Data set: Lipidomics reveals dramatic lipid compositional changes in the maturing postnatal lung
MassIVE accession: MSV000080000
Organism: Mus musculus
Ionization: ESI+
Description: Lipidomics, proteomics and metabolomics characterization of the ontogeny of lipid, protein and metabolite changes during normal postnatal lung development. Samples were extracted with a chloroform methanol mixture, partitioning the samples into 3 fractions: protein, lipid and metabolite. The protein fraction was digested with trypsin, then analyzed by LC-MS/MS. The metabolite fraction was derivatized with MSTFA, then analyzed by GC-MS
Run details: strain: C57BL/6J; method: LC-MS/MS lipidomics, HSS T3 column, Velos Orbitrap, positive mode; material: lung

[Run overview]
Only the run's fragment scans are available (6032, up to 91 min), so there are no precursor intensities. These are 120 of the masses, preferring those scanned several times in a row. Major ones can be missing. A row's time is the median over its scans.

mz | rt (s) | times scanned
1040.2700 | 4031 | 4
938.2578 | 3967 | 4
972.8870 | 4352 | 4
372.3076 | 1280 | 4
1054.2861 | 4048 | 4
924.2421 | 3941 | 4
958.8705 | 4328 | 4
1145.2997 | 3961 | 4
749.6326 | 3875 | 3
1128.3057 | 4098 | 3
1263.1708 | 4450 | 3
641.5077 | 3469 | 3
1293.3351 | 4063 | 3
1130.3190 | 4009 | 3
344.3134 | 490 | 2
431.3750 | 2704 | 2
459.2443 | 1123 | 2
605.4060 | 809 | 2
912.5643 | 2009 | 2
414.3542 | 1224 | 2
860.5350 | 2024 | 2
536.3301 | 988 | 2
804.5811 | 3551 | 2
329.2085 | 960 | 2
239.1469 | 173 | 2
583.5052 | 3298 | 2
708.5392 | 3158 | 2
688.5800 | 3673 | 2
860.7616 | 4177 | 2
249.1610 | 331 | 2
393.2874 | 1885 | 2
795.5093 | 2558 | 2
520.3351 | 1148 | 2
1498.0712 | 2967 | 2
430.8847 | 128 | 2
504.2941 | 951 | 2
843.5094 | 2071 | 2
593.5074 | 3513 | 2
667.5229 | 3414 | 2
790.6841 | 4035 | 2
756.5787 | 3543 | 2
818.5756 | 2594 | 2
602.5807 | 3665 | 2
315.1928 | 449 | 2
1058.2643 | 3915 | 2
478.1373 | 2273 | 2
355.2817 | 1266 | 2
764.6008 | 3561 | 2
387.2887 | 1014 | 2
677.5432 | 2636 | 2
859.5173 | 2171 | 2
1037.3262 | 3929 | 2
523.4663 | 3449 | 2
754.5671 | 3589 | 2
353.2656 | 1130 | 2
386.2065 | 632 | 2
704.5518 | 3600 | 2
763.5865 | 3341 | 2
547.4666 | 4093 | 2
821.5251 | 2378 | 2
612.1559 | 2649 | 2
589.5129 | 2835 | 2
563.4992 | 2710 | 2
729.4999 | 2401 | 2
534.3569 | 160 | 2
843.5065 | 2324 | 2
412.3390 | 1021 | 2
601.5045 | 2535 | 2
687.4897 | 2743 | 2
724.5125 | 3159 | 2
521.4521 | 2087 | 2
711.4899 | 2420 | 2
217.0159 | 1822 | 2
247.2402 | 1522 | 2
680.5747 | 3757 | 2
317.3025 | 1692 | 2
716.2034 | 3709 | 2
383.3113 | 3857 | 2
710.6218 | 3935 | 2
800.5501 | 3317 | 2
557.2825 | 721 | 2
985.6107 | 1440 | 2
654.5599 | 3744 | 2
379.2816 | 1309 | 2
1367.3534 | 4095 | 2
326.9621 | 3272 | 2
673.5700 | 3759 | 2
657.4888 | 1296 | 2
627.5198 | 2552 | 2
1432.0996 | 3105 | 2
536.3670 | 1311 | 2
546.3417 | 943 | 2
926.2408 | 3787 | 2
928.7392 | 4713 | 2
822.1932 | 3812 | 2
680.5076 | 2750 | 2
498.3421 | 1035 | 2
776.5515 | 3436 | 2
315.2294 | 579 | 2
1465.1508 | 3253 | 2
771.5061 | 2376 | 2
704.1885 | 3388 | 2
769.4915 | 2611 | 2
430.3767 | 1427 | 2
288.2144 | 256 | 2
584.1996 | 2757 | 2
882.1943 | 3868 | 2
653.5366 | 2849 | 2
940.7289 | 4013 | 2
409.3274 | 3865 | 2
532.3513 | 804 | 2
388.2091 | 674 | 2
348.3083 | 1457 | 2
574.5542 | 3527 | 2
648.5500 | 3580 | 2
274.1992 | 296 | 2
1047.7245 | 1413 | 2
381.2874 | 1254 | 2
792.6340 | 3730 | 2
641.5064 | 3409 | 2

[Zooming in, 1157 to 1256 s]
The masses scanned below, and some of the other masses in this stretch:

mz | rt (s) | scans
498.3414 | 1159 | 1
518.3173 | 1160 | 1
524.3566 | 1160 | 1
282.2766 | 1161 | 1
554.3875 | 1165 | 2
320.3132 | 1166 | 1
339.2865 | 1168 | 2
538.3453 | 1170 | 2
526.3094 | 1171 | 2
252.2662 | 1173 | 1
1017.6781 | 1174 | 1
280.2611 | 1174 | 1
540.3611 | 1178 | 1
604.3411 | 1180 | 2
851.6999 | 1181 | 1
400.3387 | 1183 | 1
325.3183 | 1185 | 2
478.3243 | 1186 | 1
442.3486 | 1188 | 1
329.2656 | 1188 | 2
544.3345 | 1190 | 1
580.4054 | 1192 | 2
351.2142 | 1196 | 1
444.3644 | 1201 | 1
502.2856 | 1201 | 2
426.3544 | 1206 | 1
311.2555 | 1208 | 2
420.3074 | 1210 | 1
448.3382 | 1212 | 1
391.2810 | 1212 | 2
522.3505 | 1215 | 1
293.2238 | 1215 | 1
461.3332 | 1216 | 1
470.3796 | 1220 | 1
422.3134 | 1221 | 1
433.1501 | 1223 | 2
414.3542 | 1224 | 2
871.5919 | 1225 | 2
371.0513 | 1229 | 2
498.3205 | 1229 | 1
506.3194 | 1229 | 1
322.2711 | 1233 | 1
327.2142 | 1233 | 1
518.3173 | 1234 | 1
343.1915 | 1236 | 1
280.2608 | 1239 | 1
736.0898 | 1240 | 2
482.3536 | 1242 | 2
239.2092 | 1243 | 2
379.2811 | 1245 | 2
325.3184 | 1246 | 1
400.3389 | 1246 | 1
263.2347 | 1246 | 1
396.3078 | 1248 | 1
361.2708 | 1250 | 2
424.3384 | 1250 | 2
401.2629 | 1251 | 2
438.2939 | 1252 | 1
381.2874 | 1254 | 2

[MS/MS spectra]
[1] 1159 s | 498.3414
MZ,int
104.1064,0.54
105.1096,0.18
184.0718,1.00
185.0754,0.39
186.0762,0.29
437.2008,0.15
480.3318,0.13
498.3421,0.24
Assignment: Precursor loses H2O to 480.3318. By mass alone: 104.1064 C5H14NO+.

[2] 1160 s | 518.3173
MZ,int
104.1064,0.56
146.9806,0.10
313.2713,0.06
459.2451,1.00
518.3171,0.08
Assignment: Lipid LPC 16:0 (C24H50NO7P, [M+Na]+); chains and positions are not fixed.
Assigned peaks:
104.1064 C5H14NO+
146.9806 C2H5NaO4P+
313.2713 C19H37O3+
459.2451 C21H41NaO7P+ (loss of C3H9N)
518.3171 precursor

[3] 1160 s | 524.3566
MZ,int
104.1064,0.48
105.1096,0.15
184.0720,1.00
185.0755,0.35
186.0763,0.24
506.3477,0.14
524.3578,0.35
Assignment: Tentative composition C26H53NO7P+. The selected precursor is its M+2 isotope peak.

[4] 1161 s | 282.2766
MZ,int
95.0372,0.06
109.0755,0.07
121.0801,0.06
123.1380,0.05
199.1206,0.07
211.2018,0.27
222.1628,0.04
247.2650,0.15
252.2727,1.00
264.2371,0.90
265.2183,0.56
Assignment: Tentative composition C18H36NO+. Much of the strong signal is not assigned to this ion.

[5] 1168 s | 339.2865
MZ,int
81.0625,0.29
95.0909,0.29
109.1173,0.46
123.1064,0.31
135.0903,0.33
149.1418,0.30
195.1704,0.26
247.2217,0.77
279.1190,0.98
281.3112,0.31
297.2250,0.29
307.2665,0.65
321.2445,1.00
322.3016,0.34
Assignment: The ion is C21H39O3+. This scan alone may not settle the call. Much of the strong signal is not assigned to this ion.

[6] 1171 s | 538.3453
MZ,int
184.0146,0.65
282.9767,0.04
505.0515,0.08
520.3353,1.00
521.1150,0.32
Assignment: Tentative composition C26H53NO8P+.
Assigned peaks:
184.0146 C7H7NO3P+
520.3353 C26H51NO7P+ (loss of H2O)

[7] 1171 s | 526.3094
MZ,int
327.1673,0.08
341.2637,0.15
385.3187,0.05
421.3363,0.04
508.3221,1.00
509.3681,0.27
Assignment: The ion is C24H49NO9P+. This scan alone may not settle the call. Much of the strong signal is not assigned to this ion.

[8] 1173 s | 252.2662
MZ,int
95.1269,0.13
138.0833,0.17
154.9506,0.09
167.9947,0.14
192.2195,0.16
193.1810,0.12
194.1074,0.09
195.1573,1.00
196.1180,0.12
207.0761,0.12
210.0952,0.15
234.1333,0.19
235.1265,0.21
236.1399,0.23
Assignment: Tentative composition C17H34N+. Much of the strong signal is not assigned to this ion.

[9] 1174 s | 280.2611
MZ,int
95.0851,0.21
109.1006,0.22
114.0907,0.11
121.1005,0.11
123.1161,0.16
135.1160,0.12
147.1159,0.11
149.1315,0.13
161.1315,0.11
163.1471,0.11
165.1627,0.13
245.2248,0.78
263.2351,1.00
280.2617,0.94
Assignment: Probably FA 18:2 amide, C18H33NO, as [M+H]+.
Assigned peaks:
95.0851 C7H11+ (loss of C11H23NO)
109.1006 C8H13+ (loss of C10H21NO)
114.0907 C6H12NO+ (loss of C12H22)
121.1005 C9H13+ (loss of C9H21NO)
123.1161 C9H15+ (loss of C9H19NO)
135.1160 C10H15+ (loss of C8H19NO)
147.1159 C11H15+
149.1315 C11H17+ (loss of C7H17NO)
163.1471 C12H19+ (loss of C6H15NO)
165.1627 C12H21+ (loss of C6H13NO)
245.2248 C18H29+ (loss of H2O + NH3)
263.2351 C18H31O+ (loss of NH3)
280.2617 precursor

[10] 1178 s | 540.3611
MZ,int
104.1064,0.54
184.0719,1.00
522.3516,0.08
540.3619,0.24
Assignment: Likely formula C26H54NO8P ([M+H]+, ion C26H55NO8P+). Class: Glycerophospholipids.
Assigned peaks:
104.1064 C5H14NO+
184.0719 C5H15NO4P+
522.3516 C26H53NO7P+ (loss of H2O)
540.3619 precursor

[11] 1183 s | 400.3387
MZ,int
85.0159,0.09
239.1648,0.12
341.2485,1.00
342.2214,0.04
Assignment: Tentative composition C23H46NO4+. This scan alone may not settle the call. Much of the strong signal is not assigned to this ion.

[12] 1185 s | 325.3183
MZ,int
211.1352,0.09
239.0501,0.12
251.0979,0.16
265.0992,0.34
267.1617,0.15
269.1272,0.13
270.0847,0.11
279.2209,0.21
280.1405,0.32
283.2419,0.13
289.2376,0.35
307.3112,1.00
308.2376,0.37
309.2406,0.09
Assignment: Tentative composition C20H41N2O+. This scan alone may not settle the call. Much of the strong signal is not assigned to this ion.

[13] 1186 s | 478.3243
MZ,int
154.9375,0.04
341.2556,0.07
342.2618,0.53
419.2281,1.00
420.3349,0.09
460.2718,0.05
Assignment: The ion is C24H49NO6P+. This scan alone may not settle the call.

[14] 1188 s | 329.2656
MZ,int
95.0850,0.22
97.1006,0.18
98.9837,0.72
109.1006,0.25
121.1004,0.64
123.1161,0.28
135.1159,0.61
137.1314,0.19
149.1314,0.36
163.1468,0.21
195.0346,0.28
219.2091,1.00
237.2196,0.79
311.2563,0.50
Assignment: Likely formula C19H36O4 ([M+H]+, ion C19H37O4+).
Assigned peaks:
95.0850 C7H11+
97.1006 C7H13+
109.1006 C8H13+
121.1004 C9H13+
123.1161 C9H15+
135.1159 C10H15+
137.1314 C10H17+ (loss of C9H20O4)
149.1314 C11H17+
163.1468 C12H19+
219.2091 C16H27+
237.2196 C16H29O+ (loss of C3H8O3)
311.2563 C19H35O3+ (loss of H2O)

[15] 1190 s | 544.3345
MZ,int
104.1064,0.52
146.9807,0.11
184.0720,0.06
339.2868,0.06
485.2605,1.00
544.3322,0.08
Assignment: [M+Na]+ of LPC 18:1, C26H52NO7P; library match, given at the level the spectrum supports.
Assigned peaks:
104.1064 C5H14NO+
146.9807 C2H5NaO4P+
339.2868 C21H39O3+
485.2605 C23H43NaO7P+ (loss of C3H9N)
544.3322 precursor

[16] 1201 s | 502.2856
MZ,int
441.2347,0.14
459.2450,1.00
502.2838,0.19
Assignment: Lipid LPE 18:1 (C23H46NO7P, [M+Na]+), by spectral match.
Assigned peaks:
441.2347 C21H39NaO6P+ (loss of C2H7NO)
459.2450 C21H41NaO7P+ (loss of C2H5N)
502.2838 precursor

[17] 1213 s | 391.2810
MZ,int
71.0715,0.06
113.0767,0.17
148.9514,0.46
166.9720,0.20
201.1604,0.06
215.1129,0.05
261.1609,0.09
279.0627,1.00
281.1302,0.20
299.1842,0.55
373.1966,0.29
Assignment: The ion is C24H39O4+. This scan alone may not settle the call. Much of the strong signal is not assigned to this ion.

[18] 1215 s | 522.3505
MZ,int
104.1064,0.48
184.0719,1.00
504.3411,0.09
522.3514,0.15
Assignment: Fragments are those of a lysophosphatidylcholine. Mass fits LPC 18:1, C26H52NO7P, as [M+H]+. The chain is known only by its carbons and double bonds.
Assigned peaks:
104.1064 C5H14NO+
184.0719 C5H15NO4P+
504.3411 C26H51NO6P+ (loss of H2O)
522.3514 precursor

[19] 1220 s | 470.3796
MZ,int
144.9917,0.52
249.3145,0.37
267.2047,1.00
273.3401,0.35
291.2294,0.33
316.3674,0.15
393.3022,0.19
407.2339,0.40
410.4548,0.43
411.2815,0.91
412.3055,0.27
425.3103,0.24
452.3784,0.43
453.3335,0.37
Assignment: Tentative composition C27H52NO5+. This scan alone may not settle the call.

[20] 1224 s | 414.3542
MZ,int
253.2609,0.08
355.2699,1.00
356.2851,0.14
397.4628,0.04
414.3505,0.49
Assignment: The ion is C24H48NO4+. This scan alone may not settle the call.

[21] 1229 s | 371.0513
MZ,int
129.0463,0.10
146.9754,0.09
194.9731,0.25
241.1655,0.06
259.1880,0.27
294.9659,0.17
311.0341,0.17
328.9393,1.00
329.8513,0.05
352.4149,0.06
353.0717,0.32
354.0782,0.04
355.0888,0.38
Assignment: Likely metal adduct ion. This scan alone may not settle the call.

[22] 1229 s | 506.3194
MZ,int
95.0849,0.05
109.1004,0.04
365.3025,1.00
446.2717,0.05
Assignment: LPE 20:2, C25H48NO7P, [M+H]+; lysophosphatidylethanolamine by its class-specific fragments.
Assigned peaks:
95.0849 C7H11+
109.1004 C8H13+
365.3025 C23H41O3+ (loss of C2H8NO4P)

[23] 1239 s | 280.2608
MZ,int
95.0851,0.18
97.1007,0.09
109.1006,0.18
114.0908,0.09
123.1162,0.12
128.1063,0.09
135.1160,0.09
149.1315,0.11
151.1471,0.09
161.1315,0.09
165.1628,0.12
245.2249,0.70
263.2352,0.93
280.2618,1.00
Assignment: Probably FA 18:2 amide, C18H33NO, as [M+H]+.
Assigned peaks:
95.0851 C7H11+ (loss of C11H23NO)
97.1007 C7H13+ (loss of C11H21NO)
109.1006 C8H13+ (loss of C10H21NO)
114.0908 C6H12NO+ (loss of C12H22)
123.1162 C9H15+ (loss of C9H19NO)
128.1063 C7H14NO+ (loss of C11H20)
135.1160 C10H15+ (loss of C8H19NO)
149.1315 C11H17+ (loss of C7H17NO)
151.1471 C11H19+ (loss of C7H15NO)
165.1628 C12H21+ (loss of C6H13NO)
245.2249 C18H29+ (loss of H2O + NH3)
263.2352 C18H31O+ (loss of NH3)
280.2618 precursor

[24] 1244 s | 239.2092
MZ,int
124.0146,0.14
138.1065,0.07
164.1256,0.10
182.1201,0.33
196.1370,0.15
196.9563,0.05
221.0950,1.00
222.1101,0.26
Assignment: The ion is C14H27N2O+. This scan alone may not settle the call. Much of the strong signal is not assigned to this ion.

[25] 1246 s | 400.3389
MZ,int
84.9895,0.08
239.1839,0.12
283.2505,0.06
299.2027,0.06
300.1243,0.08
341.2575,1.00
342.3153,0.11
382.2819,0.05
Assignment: Tentative composition C23H46NO4+.

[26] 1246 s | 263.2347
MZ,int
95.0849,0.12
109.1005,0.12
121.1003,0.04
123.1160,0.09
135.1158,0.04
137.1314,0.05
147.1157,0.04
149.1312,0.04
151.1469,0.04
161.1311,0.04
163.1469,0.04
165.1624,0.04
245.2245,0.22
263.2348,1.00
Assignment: The ion is C18H31O+.
Assigned peaks:
95.0849 C7H11+ (loss of C11H20O)
109.1005 C8H13+ (loss of C10H18O)
121.1003 C9H13+ (loss of C9H18O)
123.1160 C9H15+ (loss of C9H16O)
135.1158 C10H15+ (loss of C8H16O)
137.1314 C10H17+ (loss of C8H14O)
147.1157 C11H15+ (loss of C7H16O)
149.1312 C11H17+ (loss of C7H14O)
151.1469 C11H19+ (loss of C7H12O)
161.1311 C12H17+ (loss of C6H14O)
163.1469 C12H19+ (loss of C6H12O)
165.1624 C12H21+ (loss of C6H10O)
245.2245 C18H29+ (loss of H2O)
263.2348 precursor

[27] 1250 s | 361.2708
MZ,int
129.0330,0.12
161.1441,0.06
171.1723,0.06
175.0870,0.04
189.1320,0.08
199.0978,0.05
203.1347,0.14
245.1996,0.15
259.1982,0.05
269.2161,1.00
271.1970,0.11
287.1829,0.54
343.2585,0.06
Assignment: The ion is C23H37O3+. This scan alone may not settle the call. Much of the strong signal is not assigned to this ion.

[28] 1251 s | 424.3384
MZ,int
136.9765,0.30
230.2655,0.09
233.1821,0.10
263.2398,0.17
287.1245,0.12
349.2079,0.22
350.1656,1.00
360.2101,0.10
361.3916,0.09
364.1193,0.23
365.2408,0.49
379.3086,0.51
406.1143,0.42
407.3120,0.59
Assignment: Tentative composition C25H46NO4+. Much of the strong signal is not assigned to this ion.

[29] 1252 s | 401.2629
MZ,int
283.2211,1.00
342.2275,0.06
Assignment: Tentative composition C23H38NaO4+. This ion alone may not settle the call.

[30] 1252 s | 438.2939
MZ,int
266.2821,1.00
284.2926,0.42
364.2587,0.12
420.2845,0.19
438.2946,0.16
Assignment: LPE O-16:1, C21H44NO6P, [M+H]+ (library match).
Assigned peaks:
266.2821 C18H36N+ (loss of C3H9O6P)
284.2926 C18H38NO+ (loss of C3H7O5P)
364.2587 C18H39NO4P+ (loss of C3H6O2)
420.2845 C21H43NO5P+ (loss of H2O)
438.2946 precursor

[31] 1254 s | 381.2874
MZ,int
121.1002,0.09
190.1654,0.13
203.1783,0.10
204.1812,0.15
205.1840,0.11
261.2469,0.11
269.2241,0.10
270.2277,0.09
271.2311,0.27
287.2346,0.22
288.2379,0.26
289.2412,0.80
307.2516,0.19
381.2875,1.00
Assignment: By mass alone: 121.1002 C9H13+.

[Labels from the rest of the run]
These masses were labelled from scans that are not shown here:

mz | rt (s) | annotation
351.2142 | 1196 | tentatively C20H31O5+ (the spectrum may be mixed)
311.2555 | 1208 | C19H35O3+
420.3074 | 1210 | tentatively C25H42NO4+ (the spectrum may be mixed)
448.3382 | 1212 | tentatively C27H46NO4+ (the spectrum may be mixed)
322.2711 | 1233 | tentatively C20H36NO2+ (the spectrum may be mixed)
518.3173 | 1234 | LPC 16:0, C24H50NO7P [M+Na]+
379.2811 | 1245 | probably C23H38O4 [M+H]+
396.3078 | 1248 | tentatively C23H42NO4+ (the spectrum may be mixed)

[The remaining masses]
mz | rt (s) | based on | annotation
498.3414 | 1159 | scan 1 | no label
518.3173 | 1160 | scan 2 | LPC 16:0, C24H50NO7P [M+Na]+
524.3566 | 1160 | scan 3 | perhaps an isotope peak of C26H53NO7P+
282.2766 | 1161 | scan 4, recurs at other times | tentatively C18H36NO+ (the spectrum may be mixed) (perhaps background, or a peak's tail)
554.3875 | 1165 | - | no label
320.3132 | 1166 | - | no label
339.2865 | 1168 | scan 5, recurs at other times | probably C21H39O3+ (the spectrum may be mixed) (perhaps background, or a peak's tail)
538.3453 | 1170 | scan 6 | tentatively C26H53NO8P+
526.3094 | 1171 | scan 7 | probably C24H49NO9P+ (the spectrum may be mixed)
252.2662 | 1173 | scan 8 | tentatively C17H34N+ (the spectrum may be mixed)
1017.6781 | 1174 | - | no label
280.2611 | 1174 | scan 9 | likely FA 18:2 amide, C18H33NO [M+H]+
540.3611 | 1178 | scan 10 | probably C26H54NO8P [M+H]+
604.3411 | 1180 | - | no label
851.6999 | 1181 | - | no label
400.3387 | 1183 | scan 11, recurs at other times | tentatively C23H46NO4+ (the spectrum may be mixed) (perhaps background, or a peak's tail)
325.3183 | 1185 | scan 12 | tentatively C20H41N2O+ (the spectrum may be mixed)
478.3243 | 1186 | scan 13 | probably C24H49NO6P+
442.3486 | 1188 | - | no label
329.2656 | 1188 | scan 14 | probably C19H36O4 [M+H]+
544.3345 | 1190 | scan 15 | putatively LPC 18:1, C26H52NO7P [M+Na]+
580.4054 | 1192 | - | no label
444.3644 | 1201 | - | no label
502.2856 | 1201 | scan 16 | putatively LPE 18:1, C23H46NO7P [M+Na]+
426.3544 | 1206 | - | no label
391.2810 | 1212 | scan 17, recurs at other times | probably C24H39O4+ (the spectrum may be mixed) (perhaps background, or a peak's tail)
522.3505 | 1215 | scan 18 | LPC 18:1, C26H52NO7P [M+H]+
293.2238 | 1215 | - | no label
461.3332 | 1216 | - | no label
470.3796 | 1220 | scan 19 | tentatively C27H52NO5+
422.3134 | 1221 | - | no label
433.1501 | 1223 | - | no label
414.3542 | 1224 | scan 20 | probably C24H48NO4+
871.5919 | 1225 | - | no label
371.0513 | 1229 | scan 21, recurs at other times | probably a metal adduct ion (perhaps background, or a peak's tail)
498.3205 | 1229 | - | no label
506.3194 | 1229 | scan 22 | LPE 20:2, C25H48NO7P [M+H]+
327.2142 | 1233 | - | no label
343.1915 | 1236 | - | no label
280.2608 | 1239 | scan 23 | likely FA 18:2 amide, C18H33NO [M+H]+
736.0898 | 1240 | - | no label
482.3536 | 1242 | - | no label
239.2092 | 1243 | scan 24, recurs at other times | probably C14H27N2O+ (the spectrum may be mixed) (perhaps background, or a peak's tail)
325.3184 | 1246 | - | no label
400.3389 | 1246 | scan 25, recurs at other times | tentatively C23H46NO4+ (perhaps background, or a peak's tail)
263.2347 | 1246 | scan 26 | C18H31O+
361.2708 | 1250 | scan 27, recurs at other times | probably C23H37O3+ (the spectrum may be mixed) (perhaps background, or a peak's tail)
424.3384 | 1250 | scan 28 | tentatively C25H46NO4+ (the spectrum may be mixed)
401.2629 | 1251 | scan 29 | tentatively C23H38NaO4+
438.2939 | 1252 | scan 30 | putatively LPE O-16:1, C21H44NO6P [M+H]+
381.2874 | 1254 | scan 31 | no label